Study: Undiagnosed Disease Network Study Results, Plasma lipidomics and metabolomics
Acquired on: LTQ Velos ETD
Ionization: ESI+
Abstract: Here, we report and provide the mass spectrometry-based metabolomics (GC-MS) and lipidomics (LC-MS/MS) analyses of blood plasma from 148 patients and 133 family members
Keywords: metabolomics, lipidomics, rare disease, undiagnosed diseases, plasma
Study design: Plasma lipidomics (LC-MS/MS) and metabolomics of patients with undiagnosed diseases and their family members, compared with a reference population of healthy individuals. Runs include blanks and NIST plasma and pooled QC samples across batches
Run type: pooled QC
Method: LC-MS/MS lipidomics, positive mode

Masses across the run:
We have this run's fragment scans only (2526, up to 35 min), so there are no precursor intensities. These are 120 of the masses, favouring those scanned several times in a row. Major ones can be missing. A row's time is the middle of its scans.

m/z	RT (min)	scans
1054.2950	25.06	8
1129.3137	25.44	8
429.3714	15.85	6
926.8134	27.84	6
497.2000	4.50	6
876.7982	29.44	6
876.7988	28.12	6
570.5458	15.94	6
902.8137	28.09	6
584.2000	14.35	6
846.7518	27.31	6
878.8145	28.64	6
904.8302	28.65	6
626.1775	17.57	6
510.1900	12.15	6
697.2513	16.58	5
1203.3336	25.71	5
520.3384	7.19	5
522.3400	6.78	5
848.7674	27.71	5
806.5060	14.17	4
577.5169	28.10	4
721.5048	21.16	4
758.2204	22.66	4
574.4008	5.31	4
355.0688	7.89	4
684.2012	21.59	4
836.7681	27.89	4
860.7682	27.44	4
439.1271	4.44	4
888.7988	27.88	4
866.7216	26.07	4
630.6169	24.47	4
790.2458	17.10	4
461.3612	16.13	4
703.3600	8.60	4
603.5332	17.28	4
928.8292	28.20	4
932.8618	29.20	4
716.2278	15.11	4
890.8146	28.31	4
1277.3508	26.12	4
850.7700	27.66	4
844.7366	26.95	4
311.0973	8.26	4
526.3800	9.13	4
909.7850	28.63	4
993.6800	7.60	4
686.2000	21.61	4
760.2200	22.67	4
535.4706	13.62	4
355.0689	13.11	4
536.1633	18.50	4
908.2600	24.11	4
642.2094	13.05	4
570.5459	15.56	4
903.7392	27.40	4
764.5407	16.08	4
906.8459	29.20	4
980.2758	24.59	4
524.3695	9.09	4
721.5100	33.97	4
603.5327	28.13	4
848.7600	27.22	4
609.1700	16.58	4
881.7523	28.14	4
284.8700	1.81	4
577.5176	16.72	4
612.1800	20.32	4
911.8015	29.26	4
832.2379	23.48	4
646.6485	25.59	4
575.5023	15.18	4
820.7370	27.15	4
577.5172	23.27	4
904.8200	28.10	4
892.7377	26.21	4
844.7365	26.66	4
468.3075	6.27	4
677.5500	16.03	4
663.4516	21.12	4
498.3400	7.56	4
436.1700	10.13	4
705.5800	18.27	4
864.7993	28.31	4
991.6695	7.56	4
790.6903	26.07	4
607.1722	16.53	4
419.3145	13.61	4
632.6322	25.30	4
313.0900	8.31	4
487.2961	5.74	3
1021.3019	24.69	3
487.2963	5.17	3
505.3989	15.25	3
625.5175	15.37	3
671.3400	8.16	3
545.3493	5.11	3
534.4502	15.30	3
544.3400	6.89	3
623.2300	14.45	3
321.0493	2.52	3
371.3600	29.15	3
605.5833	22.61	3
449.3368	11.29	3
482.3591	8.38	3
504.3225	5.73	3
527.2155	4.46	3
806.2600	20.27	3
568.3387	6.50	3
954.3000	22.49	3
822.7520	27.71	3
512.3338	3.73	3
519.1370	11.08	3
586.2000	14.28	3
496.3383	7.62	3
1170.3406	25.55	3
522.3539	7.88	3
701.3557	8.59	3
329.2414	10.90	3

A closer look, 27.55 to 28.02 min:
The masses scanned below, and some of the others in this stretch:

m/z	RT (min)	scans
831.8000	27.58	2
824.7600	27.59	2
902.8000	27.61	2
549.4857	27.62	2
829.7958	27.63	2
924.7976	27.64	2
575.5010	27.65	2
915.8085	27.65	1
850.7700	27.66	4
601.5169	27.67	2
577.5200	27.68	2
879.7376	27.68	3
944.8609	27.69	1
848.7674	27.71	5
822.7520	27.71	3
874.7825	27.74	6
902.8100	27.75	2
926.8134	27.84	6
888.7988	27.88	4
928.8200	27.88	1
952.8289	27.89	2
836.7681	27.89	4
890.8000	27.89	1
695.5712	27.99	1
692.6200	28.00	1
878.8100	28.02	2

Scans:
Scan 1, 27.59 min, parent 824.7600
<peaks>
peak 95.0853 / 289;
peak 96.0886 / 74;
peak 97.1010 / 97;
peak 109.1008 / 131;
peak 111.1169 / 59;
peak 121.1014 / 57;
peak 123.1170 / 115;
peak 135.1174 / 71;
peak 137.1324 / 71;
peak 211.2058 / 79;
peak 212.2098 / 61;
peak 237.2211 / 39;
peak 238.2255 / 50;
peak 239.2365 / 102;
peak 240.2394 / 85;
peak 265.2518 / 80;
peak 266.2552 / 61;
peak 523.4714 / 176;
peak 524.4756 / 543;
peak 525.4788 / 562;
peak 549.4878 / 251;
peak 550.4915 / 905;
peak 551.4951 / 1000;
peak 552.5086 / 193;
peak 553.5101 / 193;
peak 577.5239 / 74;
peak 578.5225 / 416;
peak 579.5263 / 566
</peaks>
Best ion formula, uncertain: C51H100NO6+. What was isolated is the M+2 isotope of that ion.

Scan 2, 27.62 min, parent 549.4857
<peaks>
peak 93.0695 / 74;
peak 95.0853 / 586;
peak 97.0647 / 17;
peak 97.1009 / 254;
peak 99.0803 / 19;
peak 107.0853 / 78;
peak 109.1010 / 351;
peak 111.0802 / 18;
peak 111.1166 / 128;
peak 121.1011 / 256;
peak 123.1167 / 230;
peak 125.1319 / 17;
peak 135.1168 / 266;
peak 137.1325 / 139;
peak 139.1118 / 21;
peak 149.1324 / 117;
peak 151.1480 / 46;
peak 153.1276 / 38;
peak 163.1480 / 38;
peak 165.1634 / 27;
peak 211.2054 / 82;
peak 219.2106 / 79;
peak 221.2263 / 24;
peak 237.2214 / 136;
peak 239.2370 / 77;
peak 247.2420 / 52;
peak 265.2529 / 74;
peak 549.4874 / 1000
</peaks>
Ion formula C35H65O4+; adduct and structure open. (p = 0.99). Likely class: Glycerolipids.
Peaks: 549.4874: C35H65O4+ (precursor); 265.2529: C18H33O+; 247.2420: C18H31+; 239.2370: C16H31O+; 237.2214: C16H29O+; 221.2263: C16H29+; 219.2106: C16H27+; 211.2054: C14H27O+; 165.1634: C12H21+; 163.1480: C12H19+; 153.1276: C10H17O+; 151.1480: C11H19+; 149.1324: C11H17+; 137.1325: C10H17+; 135.1168: C10H15+; 123.1167: C9H15+; 121.1011: C9H13+; 111.1166: C8H15+; 109.1010: C8H13+; 107.0853: C8H11+; 97.1009: C7H13+; 95.0853: C7H11+; 93.0695: C7H9+

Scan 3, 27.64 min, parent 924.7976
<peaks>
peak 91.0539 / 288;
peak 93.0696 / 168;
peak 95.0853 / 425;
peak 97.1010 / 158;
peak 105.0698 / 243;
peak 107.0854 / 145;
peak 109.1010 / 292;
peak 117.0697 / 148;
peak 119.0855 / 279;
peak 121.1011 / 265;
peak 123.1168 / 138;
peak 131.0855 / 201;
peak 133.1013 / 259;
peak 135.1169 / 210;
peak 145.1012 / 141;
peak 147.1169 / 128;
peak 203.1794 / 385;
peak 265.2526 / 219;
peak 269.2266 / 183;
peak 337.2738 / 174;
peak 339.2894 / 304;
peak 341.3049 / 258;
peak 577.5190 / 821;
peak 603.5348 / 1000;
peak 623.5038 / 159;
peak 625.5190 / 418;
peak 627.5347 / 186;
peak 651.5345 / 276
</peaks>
Lipid: TG 56:6 (C59H102O6, [M+NH4]+).
Peaks: 651.5345: C43H71O4+; 627.5347: C41H71O4+; 625.5190: C41H69O4+; 623.5038: C41H67O4+; 603.5348: C39H71O4+; 577.5190: C37H69O4+; 341.3049: C21H41O3+; 339.2894: C21H39O3+; 337.2738: C21H37O3+; 269.2266: C20H29+; 265.2526: C18H33O+; 203.1794: C15H23+; 147.1169: C11H15+; 145.1012: C11H13+; 135.1169: C10H15+; 133.1013: C10H13+; 131.0855: C10H11+; 123.1168: C9H15+; 121.1011: C9H13+; 119.0855: C9H11+; 117.0697: C9H9+; 109.1010: C8H13+; 107.0854: C8H11+; 105.0698: C8H9+; 97.1010: C7H13+; 95.0853: C7H11+; 93.0696: C7H9+; 91.0539: C7H7+

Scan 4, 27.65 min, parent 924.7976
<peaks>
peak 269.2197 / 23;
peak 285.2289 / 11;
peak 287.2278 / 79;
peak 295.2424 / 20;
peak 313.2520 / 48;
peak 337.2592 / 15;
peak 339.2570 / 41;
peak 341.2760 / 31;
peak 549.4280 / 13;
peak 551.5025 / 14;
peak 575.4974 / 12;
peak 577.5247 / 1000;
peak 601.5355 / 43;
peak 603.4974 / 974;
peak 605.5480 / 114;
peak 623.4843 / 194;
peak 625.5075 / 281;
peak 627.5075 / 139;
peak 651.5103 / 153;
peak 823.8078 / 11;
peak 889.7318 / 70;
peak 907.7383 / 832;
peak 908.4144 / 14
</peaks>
Ion formula C59H106NO6+; adduct and structure open.

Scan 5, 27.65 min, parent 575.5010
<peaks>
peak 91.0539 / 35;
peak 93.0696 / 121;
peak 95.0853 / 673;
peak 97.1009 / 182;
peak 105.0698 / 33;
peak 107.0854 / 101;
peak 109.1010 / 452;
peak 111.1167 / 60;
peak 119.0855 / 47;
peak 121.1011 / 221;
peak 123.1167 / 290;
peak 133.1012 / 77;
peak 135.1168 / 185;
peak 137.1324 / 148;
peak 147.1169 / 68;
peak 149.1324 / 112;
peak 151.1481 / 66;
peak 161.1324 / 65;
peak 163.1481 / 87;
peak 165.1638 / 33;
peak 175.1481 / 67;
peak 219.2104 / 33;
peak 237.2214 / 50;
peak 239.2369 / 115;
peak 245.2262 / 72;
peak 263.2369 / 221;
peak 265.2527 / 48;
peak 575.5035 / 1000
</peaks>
Ion formula C37H67O4+; adduct and structure open. (p = 0.99). Likely class: Glycerolipids.
Peaks: 575.5035: C37H67O4+ (precursor); 265.2527: C18H33O+; 263.2369: C18H31O+; 245.2262: C18H29+; 239.2369: C16H31O+; 237.2214: C16H29O+; 219.2104: C16H27+; 175.1481: C13H19+; 165.1638: C12H21+; 163.1481: C12H19+; 161.1324: C12H17+; 151.1481: C11H19+; 149.1324: C11H17+; 147.1169: C11H15+; 137.1324: C10H17+; 135.1168: C10H15+; 133.1012: C10H13+; 123.1167: C9H15+; 121.1011: C9H13+; 119.0855: C9H11+; 111.1167: C8H15+; 109.1010: C8H13+; 107.0854: C8H11+; 105.0698: C8H9+; 97.1009: C7H13+; 95.0853: C7H11+; 93.0696: C7H9+; 91.0539: C7H7+

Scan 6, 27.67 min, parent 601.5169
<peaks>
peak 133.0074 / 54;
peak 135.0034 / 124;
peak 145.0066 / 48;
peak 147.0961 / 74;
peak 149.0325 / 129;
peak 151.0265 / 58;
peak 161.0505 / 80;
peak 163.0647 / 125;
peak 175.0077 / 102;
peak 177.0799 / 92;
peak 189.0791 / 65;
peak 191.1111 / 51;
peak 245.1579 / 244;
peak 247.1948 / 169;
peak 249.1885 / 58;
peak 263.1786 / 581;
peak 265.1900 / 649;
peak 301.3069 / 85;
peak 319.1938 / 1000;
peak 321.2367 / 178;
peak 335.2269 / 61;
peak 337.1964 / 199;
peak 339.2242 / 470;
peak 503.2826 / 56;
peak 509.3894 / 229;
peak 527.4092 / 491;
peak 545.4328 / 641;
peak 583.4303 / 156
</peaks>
Best ion formula, uncertain: C39H69O4+. This scan alone may not settle the call. Some main peaks are unassigned, so the spectrum may be mixed.

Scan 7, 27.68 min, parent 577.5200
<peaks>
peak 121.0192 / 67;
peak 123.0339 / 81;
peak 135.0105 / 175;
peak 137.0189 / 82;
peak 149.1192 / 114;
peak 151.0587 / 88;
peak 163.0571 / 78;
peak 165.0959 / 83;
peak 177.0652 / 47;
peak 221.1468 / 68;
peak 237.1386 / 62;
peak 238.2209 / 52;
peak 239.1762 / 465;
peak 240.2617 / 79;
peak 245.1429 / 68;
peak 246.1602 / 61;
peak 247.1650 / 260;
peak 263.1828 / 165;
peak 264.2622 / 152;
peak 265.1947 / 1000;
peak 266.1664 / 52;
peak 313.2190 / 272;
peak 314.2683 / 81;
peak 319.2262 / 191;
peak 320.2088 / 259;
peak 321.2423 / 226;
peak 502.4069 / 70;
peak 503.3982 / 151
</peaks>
Ion formula C37H69O4+; adduct and structure open. This scan alone may not settle the call.

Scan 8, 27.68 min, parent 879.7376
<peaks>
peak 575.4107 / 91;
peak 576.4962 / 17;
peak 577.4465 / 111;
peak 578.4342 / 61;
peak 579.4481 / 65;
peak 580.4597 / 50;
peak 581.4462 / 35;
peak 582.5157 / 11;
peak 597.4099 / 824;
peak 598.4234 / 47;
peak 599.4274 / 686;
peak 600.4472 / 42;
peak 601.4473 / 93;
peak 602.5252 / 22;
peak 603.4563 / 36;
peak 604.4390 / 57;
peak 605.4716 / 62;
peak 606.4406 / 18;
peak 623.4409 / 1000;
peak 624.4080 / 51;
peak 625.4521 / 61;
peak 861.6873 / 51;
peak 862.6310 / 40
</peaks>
Ion formula C55H100NaO6+; adduct and structure open. This scan alone may not settle the call. (p = 0.97).
Peaks: 599.4274: C35H60NaO6+; 597.4099: C35H58NaO6+; 577.4465: C35H61O6+

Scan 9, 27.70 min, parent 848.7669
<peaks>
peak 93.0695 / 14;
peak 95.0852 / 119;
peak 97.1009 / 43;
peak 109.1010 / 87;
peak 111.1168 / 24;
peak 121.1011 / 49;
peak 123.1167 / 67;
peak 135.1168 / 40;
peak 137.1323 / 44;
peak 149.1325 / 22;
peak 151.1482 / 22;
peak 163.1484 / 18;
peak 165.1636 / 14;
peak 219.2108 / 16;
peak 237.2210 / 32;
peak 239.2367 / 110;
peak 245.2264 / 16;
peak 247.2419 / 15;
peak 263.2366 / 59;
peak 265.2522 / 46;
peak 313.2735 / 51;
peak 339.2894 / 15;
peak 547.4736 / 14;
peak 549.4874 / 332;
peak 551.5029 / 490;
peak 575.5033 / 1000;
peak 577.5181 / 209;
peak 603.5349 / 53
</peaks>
Lipid: TG 50:2 (C53H98O6, [M+NH4]+).
Peaks: 603.5349: C39H71O4+; 577.5181: C37H69O4+; 575.5033: C37H67O4+; 551.5029: C35H67O4+; 549.4874: C35H65O4+; 313.2735: C19H37O3+; 265.2522: C18H33O+; 263.2366: C18H31O+; 239.2367: C16H31O+; 137.1323: C10H17+; 135.1168: C10H15+; 123.1167: C9H15+; 121.1011: C9H13+; 109.1010: C8H13+; 97.1009: C7H13+; 95.0852: C7H11+

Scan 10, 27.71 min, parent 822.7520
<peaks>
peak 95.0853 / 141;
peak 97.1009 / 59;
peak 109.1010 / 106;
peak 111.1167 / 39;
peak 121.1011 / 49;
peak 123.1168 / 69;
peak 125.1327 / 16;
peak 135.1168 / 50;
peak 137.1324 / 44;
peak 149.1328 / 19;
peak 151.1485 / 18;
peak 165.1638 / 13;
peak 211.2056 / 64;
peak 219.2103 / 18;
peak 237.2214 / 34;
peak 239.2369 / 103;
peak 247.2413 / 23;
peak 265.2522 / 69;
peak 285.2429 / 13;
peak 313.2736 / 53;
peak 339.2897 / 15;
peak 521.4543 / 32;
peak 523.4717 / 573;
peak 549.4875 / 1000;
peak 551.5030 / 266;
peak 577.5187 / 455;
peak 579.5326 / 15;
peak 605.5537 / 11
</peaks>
triacylglycerol; TG 48:1; C51H96O6; [M+NH4]+.
Peaks: 577.5187: C37H69O4+; 551.5030: C35H67O4+; 549.4875: C35H65O4+; 523.4717: C33H63O4+; 313.2736: C19H37O3+; 265.2522: C18H33O+; 239.2369: C16H31O+; 211.2056: C14H27O+; 137.1324: C10H17+; 135.1168: C10H15+; 123.1168: C9H15+; 121.1011: C9H13+; 109.1010: C8H13+; 97.1009: C7H13+; 95.0853: C7H11+

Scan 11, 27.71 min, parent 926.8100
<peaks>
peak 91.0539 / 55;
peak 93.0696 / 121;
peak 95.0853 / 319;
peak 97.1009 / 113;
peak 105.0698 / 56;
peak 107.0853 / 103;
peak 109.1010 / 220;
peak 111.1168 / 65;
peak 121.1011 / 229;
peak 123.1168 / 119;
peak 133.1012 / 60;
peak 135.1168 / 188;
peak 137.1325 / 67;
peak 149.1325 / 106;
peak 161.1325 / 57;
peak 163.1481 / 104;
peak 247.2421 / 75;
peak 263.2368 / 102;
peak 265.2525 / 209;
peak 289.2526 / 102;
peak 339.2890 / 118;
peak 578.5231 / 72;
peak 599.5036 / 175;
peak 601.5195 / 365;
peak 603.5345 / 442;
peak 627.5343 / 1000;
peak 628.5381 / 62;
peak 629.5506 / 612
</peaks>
Best ion formula, uncertain: C59H108NO6+.
Peaks: 629.5506: C41H73O4+; 627.5343: C41H71O4+; 603.5345: C39H71O4+; 601.5195: C39H69O4+; 599.5036: C39H67O4+; 339.2890: C21H39O3+; 289.2526: C20H33O+; 265.2525: C18H33O+; 263.2368: C18H31O+; 247.2421: C18H31+; 163.1481: C12H19+; 161.1325: C12H17+; 149.1325: C11H17+; 137.1325: C10H17+; 135.1168: C10H15+; 133.1012: C10H13+; 123.1168: C9H15+; 121.1011: C9H13+; 111.1168: C8H15+; 109.1010: C8H13+; 107.0853: C8H11+; 105.0698: C8H9+; 97.1009: C7H13+; 95.0853: C7H11+; 93.0696: C7H9+; 91.0539: C7H7+

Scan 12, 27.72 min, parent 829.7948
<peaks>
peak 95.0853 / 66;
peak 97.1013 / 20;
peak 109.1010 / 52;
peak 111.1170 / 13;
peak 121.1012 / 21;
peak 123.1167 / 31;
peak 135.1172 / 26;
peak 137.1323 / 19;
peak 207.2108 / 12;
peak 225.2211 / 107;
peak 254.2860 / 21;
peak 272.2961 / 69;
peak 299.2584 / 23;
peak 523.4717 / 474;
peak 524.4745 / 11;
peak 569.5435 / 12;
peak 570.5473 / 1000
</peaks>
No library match. Formula: undetermined. Low-mass fragments fit 109.1010 C8H13+, 95.0853 C7H11+.

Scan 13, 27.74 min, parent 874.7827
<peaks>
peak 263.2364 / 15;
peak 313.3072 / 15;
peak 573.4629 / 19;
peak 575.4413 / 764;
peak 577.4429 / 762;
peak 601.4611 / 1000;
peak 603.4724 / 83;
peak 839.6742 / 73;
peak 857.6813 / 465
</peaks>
Ion formula C55H104NO6+; adduct and structure open. This scan alone may not settle the call. Some main peaks are unassigned, so the spectrum may be mixed.

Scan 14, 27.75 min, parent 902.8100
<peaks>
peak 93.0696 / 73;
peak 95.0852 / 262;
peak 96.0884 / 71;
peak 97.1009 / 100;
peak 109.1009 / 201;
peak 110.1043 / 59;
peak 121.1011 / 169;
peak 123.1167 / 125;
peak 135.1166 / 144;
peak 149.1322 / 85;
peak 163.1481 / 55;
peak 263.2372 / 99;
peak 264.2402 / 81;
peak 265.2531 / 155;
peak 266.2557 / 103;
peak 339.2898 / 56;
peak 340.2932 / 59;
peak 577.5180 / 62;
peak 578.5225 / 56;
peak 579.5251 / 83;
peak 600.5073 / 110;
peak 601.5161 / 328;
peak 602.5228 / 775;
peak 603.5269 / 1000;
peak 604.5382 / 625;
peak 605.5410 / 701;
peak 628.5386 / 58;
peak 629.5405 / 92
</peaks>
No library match. Formula: undetermined. Low-mass fragments fit 163.1481 C12H19+, 149.1322 C11H17+, 135.1166 C10H15+, 123.1167 C9H15+, 121.1011 C9H13+, 109.1009 C8H13+, 97.1009 C7H13+, 95.0852 C7H11+, 93.0696 C7H9+.

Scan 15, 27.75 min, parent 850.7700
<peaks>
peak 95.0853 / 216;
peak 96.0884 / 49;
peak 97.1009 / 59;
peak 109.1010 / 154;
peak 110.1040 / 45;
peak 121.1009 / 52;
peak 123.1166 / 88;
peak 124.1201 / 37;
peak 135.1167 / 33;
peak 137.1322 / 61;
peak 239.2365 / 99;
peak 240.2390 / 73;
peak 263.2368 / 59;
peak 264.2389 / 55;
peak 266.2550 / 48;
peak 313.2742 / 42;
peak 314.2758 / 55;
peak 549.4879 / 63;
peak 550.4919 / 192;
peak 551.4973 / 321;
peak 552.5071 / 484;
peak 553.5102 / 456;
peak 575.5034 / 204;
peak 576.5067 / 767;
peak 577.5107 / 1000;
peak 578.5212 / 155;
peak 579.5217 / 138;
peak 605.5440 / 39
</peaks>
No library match. Formula: undetermined. Low-mass fragments fit 137.1322 C10H17+, 123.1166 C9H15+, 121.1009 C9H13+, 109.1010 C8H13+, 97.1009 C7H13+, 95.0853 C7H11+.

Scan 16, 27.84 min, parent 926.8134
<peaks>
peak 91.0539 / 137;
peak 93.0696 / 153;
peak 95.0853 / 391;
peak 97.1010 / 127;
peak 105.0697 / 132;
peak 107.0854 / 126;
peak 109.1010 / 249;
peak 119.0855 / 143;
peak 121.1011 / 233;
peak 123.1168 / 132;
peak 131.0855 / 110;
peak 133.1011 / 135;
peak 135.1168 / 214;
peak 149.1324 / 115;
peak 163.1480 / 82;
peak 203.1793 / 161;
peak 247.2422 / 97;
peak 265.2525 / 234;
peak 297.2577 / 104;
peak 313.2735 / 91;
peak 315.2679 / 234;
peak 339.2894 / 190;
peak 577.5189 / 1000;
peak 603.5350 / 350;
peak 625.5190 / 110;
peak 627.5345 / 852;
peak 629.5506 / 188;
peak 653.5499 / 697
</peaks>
Lipid: TG 56:5 (C59H104O6, [M+NH4]+). Sum composition; the individual chains are not resolved.
Peaks: 653.5499: C43H73O4+; 629.5506: C41H73O4+; 627.5345: C41H71O4+; 625.5190: C41H69O4+; 603.5350: C39H71O4+; 577.5189: C37H69O4+; 339.2894: C21H39O3+; 315.2679: C22H35O+; 313.2735: C19H37O3+; 297.2577: C22H33+; 265.2525: C18H33O+; 247.2422: C18H31+; 203.1793: C15H23+; 163.1480: C12H19+; 149.1324: C11H17+; 135.1168: C10H15+; 133.1011: C10H13+; 131.0855: C10H11+; 123.1168: C9H15+; 121.1011: C9H13+; 119.0855: C9H11+; 109.1010: C8H13+; 107.0854: C8H11+; 105.0697: C8H9+; 97.1010: C7H13+; 95.0853: C7H11+; 93.0696: C7H9+; 91.0539: C7H7+

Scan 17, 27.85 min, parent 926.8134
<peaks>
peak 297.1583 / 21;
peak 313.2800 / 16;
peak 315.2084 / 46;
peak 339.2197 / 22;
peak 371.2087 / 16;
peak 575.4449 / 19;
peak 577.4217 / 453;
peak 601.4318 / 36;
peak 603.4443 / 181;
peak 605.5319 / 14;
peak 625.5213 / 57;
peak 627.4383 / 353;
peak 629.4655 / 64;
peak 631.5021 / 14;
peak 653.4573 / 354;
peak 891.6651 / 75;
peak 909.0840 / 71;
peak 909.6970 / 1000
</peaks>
Best ion formula, uncertain: C59H108NO6+. Some main peaks are unassigned, so the spectrum may be mixed.

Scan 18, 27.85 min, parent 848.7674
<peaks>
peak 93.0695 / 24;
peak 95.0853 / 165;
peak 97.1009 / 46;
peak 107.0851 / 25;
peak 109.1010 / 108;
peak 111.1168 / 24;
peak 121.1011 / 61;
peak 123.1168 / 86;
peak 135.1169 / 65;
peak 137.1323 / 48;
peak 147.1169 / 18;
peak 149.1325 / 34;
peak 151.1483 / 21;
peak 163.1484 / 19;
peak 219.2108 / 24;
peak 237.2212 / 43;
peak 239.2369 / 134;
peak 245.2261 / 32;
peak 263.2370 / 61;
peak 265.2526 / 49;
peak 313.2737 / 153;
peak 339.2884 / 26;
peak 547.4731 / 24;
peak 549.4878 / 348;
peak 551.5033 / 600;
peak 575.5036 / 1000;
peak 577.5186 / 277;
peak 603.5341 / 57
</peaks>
Lipid: TG 50:2 (C53H98O6, [M+NH4]+).
Peaks: 603.5341: C39H71O4+; 577.5186: C37H69O4+; 575.5036: C37H67O4+; 551.5033: C35H67O4+; 549.4878: C35H65O4+; 313.2737: C19H37O3+; 265.2526: C18H33O+; 263.2370: C18H31O+; 239.2369: C16H31O+; 237.2212: C16H29O+; 137.1323: C10H17+; 135.1169: C10H15+; 123.1168: C9H15+; 121.1011: C9H13+; 109.1010: C8H13+; 97.1009: C7H13+; 95.0853: C7H11+

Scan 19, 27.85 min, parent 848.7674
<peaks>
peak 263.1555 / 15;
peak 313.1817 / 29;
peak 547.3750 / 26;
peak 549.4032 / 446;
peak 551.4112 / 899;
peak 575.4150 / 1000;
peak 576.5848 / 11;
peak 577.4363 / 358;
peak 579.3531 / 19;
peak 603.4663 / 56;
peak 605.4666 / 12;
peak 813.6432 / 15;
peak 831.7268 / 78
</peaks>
Ion formula C53H102NO6+; adduct and structure open. This scan alone may not settle the call. Some main peaks are unassigned, so the spectrum may be mixed.

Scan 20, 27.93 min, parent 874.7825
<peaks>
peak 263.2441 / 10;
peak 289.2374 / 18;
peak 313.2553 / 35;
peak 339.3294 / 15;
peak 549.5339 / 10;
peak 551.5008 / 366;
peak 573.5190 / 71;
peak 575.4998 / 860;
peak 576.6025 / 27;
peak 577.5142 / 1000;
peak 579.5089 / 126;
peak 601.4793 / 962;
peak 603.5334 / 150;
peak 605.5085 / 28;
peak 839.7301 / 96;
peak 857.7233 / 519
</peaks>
Level 3: TG 52:3 | C55H100O6 | [M+NH4]+.
Peaks: 603.5334: C39H71O4+

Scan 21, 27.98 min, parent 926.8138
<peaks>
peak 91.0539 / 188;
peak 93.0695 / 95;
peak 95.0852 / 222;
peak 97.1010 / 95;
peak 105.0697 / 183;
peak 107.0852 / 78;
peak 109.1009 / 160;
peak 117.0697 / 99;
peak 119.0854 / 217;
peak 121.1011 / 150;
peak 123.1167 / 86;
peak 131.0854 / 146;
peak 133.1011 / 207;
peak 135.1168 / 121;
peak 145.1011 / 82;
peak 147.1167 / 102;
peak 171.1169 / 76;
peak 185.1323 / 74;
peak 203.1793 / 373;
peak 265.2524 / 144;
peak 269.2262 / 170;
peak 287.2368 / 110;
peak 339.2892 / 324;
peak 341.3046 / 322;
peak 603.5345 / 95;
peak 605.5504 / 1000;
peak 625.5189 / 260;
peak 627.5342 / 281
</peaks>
Lipid: TG 56:5 (C59H104O6, [M+NH4]+).
Peaks: 627.5342: C41H71O4+; 625.5189: C41H69O4+; 605.5504: C39H73O4+; 603.5345: C39H71O4+; 341.3046: C21H41O3+; 339.2892: C21H39O3+; 287.2368: C20H31O+; 269.2262: C20H29+; 265.2524: C18H33O+; 203.1793: C15H23+; 185.1323: C14H17+; 171.1169: C13H15+; 147.1167: C11H15+; 145.1011: C11H13+; 135.1168: C10H15+; 133.1011: C10H13+; 131.0854: C10H11+; 123.1167: C9H15+; 121.1011: C9H13+; 119.0854: C9H11+; 117.0697: C9H9+; 109.1009: C8H13+; 107.0852: C8H11+; 105.0697: C8H9+; 97.1010: C7H13+; 95.0852: C7H11+; 93.0695: C7H9+; 91.0539: C7H7+

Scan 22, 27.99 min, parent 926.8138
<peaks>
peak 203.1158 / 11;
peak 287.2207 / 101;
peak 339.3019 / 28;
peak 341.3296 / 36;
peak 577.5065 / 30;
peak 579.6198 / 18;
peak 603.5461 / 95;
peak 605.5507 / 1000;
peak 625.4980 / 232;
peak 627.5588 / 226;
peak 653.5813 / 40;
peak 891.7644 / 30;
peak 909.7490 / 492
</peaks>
Best ion formula, uncertain: C59H108NO6+. (p = 0.88).
Peaks: 627.5588: C41H73NO3+•; 605.5507: C39H73O4+; 287.2207: C16H31O4+

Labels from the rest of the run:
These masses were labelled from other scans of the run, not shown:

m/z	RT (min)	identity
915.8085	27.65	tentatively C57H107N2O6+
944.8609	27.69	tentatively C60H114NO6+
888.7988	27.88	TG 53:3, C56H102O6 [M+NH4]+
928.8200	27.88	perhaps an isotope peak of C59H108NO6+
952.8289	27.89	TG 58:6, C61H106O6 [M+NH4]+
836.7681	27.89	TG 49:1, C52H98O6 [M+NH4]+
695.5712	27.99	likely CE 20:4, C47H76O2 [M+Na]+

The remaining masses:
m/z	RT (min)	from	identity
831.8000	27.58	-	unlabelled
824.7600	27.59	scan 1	perhaps an isotope peak of C51H100NO6+
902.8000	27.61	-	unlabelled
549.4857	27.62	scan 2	C35H65O4+
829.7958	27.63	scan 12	unlabelled
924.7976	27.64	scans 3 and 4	TG 56:6, C59H102O6 [M+NH4]+
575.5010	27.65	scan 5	C37H67O4+
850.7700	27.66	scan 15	unlabelled
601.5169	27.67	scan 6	tentatively C39H69O4+ (the spectrum may be mixed)
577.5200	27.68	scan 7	probably C37H69O4+
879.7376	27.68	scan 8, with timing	probably [M+Na]+ of the molecule that gives 874.7825 (TG 52:3)
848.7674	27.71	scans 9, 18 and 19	TG 50:2, C53H98O6 [M+NH4]+
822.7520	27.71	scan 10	TG 48:1, C51H96O6 [M+NH4]+
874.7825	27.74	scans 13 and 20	TG 52:3, C55H100O6 [M+NH4]+
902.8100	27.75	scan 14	unlabelled
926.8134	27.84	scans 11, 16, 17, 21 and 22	TG 56:5, C59H104O6 [M+NH4]+
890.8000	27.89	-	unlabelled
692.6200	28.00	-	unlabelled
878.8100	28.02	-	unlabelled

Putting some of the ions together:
- At 27.74 min, 2 masses probably come from one molecule, TG 52:3 (C55H100O6): 874.7825 [M+NH4]+ and 879.7376 [M+Na]+.